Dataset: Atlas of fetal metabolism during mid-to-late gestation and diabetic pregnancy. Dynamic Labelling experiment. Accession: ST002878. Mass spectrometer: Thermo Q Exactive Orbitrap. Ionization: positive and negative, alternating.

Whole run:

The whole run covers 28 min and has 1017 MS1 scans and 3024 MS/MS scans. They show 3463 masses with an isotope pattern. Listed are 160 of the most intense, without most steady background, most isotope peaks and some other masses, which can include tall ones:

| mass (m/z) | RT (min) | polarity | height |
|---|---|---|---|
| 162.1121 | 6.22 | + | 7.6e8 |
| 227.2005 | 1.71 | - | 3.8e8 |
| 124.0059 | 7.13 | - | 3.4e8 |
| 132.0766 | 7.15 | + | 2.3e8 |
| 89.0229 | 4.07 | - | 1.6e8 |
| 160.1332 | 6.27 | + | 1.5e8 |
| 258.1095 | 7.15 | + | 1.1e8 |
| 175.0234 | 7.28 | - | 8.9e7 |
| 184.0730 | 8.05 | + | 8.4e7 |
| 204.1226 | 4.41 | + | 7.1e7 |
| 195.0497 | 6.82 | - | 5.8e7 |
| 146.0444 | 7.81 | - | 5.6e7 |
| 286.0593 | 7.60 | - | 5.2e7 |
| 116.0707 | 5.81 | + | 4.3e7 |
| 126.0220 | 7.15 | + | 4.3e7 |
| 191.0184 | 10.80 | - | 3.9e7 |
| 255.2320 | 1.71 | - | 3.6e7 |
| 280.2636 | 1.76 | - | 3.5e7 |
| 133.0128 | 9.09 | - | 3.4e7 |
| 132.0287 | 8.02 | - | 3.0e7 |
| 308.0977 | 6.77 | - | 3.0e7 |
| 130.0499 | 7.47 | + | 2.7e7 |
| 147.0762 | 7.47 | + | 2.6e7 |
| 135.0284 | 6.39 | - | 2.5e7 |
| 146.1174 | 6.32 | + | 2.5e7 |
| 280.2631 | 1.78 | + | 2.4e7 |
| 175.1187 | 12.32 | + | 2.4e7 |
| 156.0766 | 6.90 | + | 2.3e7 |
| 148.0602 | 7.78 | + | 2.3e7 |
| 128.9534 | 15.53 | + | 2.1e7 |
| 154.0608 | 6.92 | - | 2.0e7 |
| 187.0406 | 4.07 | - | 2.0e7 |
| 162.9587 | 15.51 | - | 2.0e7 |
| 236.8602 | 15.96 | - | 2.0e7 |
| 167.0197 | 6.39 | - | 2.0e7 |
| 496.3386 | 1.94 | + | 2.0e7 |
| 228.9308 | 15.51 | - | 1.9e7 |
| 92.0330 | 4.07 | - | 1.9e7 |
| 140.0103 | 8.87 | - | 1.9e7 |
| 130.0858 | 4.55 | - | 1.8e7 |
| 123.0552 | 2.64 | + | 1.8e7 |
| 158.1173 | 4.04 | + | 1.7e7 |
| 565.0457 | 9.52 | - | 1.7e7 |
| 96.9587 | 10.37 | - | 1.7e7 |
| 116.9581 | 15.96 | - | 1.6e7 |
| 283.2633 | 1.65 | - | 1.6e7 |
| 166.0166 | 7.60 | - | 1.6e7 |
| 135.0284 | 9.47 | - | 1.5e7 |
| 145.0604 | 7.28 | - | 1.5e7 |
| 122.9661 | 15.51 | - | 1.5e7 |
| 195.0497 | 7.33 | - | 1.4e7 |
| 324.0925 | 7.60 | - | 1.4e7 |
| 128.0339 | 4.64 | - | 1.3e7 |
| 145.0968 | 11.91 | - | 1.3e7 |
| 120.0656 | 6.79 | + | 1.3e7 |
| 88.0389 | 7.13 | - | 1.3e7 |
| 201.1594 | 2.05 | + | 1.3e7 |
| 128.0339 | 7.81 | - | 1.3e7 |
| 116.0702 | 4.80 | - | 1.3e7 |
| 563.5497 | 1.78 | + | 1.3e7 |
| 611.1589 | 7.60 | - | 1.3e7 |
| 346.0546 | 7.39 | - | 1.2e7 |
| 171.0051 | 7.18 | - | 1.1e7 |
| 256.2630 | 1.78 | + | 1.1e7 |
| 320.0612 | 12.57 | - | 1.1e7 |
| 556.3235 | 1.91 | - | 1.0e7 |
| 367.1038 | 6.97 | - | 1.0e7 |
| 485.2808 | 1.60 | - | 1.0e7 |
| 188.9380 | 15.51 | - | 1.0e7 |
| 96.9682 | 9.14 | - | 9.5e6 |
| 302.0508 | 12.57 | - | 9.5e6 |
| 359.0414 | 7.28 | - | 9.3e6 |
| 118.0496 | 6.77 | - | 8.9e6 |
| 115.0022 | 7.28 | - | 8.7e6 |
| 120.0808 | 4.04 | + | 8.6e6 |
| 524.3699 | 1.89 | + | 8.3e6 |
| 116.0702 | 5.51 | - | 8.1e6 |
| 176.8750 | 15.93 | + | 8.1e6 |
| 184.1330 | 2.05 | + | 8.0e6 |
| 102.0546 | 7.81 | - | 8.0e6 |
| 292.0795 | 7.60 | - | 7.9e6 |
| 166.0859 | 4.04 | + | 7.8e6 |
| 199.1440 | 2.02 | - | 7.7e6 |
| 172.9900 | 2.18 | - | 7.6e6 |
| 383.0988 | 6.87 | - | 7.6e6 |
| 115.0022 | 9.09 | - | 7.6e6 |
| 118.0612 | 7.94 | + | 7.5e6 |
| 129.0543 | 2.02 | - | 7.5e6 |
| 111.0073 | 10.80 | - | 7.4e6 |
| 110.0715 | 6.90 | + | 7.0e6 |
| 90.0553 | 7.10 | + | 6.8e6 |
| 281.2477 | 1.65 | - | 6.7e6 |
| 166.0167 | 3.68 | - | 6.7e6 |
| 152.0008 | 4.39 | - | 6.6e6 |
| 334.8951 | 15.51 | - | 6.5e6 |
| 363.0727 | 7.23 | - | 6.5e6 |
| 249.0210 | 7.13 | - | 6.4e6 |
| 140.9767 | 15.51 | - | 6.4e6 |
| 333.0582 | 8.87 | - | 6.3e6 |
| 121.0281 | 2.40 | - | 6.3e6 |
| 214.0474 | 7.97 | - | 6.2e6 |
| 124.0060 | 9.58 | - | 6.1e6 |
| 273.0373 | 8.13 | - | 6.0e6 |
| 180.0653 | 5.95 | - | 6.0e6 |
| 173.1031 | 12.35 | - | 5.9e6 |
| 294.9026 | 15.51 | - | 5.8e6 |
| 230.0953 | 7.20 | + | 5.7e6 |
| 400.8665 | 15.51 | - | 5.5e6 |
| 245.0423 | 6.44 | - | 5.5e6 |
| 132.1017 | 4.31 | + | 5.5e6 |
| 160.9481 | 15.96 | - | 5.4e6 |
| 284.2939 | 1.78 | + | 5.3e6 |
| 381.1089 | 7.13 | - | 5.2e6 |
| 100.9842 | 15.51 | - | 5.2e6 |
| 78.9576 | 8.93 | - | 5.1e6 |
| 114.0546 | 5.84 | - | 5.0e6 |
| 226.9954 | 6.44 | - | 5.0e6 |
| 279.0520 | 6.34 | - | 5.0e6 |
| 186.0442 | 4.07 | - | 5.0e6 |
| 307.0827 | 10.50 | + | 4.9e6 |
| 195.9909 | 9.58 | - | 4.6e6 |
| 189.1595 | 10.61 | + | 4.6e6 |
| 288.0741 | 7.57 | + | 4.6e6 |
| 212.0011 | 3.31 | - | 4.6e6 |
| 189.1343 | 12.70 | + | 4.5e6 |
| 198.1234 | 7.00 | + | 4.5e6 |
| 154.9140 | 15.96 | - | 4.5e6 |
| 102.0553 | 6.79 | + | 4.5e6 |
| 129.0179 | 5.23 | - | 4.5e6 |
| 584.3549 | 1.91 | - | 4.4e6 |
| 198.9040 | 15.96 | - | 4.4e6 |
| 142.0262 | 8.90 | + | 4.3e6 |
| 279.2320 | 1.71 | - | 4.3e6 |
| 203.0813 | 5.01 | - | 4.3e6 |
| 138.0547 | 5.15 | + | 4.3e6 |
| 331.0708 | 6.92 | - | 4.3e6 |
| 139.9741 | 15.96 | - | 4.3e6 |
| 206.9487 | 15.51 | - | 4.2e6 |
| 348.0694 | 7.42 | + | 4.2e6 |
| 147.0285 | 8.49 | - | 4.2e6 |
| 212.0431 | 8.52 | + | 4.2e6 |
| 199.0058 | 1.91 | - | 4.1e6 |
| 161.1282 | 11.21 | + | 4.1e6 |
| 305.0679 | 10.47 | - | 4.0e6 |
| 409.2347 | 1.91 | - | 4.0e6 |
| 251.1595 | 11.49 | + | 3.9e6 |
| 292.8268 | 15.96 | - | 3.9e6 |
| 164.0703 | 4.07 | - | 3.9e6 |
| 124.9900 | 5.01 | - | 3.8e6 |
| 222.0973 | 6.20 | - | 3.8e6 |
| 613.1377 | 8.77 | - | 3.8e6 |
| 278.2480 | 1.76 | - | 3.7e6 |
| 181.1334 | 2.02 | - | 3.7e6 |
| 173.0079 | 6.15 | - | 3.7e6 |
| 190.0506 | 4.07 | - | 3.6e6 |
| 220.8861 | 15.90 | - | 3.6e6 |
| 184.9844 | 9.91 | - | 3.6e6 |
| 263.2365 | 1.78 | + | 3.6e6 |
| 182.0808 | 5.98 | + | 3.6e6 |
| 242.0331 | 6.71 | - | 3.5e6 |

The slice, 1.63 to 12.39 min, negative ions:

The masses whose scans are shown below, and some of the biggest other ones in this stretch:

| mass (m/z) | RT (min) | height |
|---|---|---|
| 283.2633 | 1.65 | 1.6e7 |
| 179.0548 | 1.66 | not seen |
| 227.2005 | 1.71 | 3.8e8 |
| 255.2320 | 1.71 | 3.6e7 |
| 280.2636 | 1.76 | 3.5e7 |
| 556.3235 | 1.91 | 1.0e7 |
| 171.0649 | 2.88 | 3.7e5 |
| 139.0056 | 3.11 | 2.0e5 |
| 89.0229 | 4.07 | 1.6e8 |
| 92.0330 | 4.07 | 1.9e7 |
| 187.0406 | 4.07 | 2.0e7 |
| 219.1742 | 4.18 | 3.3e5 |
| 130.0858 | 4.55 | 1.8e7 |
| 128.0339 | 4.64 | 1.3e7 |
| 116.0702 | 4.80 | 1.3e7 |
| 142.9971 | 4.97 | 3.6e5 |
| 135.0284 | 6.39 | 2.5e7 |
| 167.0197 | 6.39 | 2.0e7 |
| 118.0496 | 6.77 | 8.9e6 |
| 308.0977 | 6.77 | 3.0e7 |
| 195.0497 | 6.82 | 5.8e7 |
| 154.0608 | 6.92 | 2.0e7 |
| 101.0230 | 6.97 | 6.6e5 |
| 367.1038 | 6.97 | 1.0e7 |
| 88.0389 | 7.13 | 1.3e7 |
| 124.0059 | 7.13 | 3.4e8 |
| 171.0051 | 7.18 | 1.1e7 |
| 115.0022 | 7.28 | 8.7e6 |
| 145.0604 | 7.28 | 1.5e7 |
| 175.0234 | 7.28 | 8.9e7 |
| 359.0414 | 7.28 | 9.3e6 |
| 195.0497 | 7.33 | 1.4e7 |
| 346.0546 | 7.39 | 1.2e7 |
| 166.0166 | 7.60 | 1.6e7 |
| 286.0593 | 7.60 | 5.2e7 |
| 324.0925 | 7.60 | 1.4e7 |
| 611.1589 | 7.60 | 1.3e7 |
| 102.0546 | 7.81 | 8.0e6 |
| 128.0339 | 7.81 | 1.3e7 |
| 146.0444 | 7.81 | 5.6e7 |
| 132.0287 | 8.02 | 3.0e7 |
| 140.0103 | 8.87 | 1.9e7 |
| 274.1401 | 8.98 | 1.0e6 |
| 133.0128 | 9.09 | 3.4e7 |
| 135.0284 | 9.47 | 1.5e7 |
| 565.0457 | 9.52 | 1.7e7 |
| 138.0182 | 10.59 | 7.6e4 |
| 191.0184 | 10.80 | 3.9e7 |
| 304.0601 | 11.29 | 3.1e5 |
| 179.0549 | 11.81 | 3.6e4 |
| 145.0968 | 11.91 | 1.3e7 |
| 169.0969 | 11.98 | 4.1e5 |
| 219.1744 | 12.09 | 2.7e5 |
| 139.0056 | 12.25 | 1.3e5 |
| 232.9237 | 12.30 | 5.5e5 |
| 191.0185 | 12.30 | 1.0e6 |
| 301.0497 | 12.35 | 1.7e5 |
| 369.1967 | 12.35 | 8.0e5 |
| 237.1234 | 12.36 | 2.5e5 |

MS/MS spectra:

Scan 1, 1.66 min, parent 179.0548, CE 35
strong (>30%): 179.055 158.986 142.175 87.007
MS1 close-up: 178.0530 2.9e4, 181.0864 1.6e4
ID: Tentative composition C6H11O6-.

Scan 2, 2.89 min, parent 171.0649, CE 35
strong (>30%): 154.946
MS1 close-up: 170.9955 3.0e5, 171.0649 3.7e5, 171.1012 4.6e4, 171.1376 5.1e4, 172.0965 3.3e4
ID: Tentative composition C8H11O4-. May be an in-source fragment. Some main peaks are unassigned, so the spectrum may be mixed. The spectrum may be mixed.

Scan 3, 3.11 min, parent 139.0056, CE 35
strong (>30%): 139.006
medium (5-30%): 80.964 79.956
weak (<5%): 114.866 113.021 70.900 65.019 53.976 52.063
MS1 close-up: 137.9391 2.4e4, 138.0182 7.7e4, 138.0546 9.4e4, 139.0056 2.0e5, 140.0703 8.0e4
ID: Reads as inorganic or metal-containing ion.

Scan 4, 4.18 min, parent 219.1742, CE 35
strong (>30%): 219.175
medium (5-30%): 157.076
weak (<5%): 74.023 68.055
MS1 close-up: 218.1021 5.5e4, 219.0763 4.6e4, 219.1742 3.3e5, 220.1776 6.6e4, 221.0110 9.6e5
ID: Tentative composition C15H23O-.

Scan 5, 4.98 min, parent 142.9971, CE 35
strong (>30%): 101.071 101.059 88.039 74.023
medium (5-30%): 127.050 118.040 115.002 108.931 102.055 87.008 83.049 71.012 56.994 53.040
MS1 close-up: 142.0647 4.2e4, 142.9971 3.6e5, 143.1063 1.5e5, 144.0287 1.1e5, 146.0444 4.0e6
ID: Neutral losses: CO to 115.002.

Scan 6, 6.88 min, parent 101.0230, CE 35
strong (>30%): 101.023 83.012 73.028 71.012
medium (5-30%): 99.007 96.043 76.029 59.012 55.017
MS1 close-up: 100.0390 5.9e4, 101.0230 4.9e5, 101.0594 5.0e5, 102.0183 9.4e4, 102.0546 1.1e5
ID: Neutral losses: H2O to 83.012, CO to 73.028, CH2O to 71.012. The spectrum may be mixed.

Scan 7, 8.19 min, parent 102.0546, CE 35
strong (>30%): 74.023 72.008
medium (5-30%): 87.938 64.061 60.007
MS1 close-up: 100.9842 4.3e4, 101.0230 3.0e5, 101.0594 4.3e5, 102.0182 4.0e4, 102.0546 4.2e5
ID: Neutral losses: C2H4 to 74.023, C3H6 to 60.007.

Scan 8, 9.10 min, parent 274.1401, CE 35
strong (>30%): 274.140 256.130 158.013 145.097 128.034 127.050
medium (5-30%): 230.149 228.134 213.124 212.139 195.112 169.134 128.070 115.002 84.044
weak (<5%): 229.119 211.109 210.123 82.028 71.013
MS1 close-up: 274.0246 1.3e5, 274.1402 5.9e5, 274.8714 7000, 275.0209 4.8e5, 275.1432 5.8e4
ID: Tentative composition C11H20N3O5-. This spectrum alone may not be enough to confirm it.

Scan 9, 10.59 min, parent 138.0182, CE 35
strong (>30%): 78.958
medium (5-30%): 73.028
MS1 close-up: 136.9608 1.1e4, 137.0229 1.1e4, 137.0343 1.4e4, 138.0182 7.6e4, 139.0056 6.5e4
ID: Reads as inorganic or metal-containing ion.

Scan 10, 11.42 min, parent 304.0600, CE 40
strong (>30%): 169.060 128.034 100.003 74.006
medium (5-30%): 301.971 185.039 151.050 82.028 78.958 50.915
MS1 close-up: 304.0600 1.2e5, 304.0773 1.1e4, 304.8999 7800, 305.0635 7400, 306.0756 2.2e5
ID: Unassigned.

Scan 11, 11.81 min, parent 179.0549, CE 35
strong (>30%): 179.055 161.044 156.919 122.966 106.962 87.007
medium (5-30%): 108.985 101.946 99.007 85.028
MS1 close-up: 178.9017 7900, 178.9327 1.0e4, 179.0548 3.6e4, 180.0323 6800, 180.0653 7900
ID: Ion C6H11O6-, likely [M-H]- of C6H12O6; structure open.

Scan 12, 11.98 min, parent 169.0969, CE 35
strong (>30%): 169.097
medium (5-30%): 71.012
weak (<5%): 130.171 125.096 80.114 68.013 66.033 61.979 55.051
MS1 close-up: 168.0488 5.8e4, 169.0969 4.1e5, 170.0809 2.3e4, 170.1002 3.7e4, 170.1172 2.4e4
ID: Tentative composition C8H13N2O2-. This spectrum alone may not be enough to confirm it.

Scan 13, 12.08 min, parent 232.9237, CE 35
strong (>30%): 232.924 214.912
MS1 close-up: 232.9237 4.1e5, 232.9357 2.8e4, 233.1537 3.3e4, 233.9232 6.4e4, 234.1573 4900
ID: Reads as inorganic or metal-containing ion. A better scan would help confirm this.

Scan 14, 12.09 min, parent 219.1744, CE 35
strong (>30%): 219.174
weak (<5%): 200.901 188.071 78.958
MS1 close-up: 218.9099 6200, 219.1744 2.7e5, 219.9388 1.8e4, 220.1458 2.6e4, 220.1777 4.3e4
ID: Tentative composition C15H23O-.

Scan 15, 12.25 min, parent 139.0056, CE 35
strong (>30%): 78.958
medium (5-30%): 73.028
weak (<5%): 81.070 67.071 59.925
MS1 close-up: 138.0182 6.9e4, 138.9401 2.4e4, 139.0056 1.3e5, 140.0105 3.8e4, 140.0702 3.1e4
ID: Reads as inorganic or metal-containing ion.

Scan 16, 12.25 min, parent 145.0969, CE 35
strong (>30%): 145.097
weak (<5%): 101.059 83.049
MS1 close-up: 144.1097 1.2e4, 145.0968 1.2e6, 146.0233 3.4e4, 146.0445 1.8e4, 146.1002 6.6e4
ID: Ion formula C6H13N2O2-; adduct and structure open. A better scan would help confirm this.

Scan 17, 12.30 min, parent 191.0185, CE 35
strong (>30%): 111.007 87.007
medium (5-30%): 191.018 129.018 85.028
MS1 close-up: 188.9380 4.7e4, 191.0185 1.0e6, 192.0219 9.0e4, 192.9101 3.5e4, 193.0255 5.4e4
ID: Tentative composition C6H7O7-. This spectrum alone may not be enough to confirm it.

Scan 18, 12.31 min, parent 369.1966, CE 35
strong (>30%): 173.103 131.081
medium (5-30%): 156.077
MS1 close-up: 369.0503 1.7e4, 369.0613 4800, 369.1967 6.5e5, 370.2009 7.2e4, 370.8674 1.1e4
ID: No annotation.

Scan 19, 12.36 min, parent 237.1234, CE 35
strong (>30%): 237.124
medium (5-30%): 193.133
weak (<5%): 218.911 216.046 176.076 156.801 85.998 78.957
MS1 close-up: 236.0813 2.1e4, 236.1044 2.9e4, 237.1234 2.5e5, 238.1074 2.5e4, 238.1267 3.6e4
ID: Tentative composition C12H17N2O3-. A better scan would help confirm this.

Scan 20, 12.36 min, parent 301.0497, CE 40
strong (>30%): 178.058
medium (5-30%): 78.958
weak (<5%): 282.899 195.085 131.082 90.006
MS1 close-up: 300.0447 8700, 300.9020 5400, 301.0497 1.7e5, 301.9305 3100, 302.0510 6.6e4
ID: Unassigned.

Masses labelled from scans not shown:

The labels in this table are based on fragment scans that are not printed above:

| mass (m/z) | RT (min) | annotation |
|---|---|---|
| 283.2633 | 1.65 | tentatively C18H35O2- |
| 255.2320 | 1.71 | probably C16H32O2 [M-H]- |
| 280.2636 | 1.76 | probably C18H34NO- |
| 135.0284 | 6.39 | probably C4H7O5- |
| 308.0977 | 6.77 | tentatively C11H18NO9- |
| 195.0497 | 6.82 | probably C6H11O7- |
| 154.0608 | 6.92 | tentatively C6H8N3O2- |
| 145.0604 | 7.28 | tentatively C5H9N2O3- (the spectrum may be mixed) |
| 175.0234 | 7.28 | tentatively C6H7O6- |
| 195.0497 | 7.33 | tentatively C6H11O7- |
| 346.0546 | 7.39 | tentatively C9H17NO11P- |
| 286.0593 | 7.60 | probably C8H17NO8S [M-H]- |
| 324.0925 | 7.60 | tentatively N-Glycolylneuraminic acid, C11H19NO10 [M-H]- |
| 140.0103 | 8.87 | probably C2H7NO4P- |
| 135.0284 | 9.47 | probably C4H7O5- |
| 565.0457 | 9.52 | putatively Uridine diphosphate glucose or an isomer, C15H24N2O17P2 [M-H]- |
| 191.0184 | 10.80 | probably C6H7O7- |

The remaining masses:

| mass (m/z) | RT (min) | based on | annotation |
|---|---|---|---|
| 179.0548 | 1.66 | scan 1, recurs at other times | tentatively C6H11O6- (not in the survey scan, so doubtful) (perhaps background, or a peak's tail) |
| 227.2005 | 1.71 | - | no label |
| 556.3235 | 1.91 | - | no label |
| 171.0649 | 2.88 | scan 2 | tentatively C8H11O4- (the spectrum may be mixed) |
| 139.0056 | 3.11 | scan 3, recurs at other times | probably an inorganic or metal-containing ion (perhaps background, or a peak's tail) |
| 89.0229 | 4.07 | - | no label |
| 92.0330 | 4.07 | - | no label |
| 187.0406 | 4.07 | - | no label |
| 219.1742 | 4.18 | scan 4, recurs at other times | tentatively C15H23O- (perhaps background, or a peak's tail) |
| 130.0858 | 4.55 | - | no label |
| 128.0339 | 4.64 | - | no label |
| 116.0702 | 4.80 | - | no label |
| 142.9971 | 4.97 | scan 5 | no label |
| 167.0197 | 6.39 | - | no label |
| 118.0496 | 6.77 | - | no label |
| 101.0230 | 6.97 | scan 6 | no label |
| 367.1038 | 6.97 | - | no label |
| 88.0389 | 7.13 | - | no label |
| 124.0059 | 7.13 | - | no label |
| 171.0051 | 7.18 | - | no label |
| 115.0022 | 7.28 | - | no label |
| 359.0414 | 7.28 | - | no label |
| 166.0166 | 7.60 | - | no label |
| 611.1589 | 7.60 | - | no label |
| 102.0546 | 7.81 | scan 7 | no label |
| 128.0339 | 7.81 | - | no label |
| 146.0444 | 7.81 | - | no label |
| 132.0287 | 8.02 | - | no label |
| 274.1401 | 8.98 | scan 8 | tentatively C11H20N3O5- |
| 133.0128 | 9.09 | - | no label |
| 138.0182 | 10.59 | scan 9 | probably an inorganic or metal-containing ion |
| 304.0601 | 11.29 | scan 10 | no label |
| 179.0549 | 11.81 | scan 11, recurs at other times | probably C6H12O6 [M-H]- (perhaps background, or a peak's tail) |
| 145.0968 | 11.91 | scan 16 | probably C6H13N2O2- |
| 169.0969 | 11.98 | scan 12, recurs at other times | tentatively C8H13N2O2- (perhaps background, or a peak's tail) |
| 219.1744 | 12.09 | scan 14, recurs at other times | tentatively C15H23O- (perhaps background, or a peak's tail) |
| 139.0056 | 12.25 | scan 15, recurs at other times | probably an inorganic or metal-containing ion (perhaps background, or a peak's tail) |
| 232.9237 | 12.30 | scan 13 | probably an inorganic or metal-containing ion |
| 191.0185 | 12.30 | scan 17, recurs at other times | tentatively C6H7O7- (perhaps background, or a peak's tail) |
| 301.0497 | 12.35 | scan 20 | no label |
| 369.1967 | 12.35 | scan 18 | no label |
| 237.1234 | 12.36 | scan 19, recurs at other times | tentatively C12H17N2O3- (perhaps background, or a peak's tail) |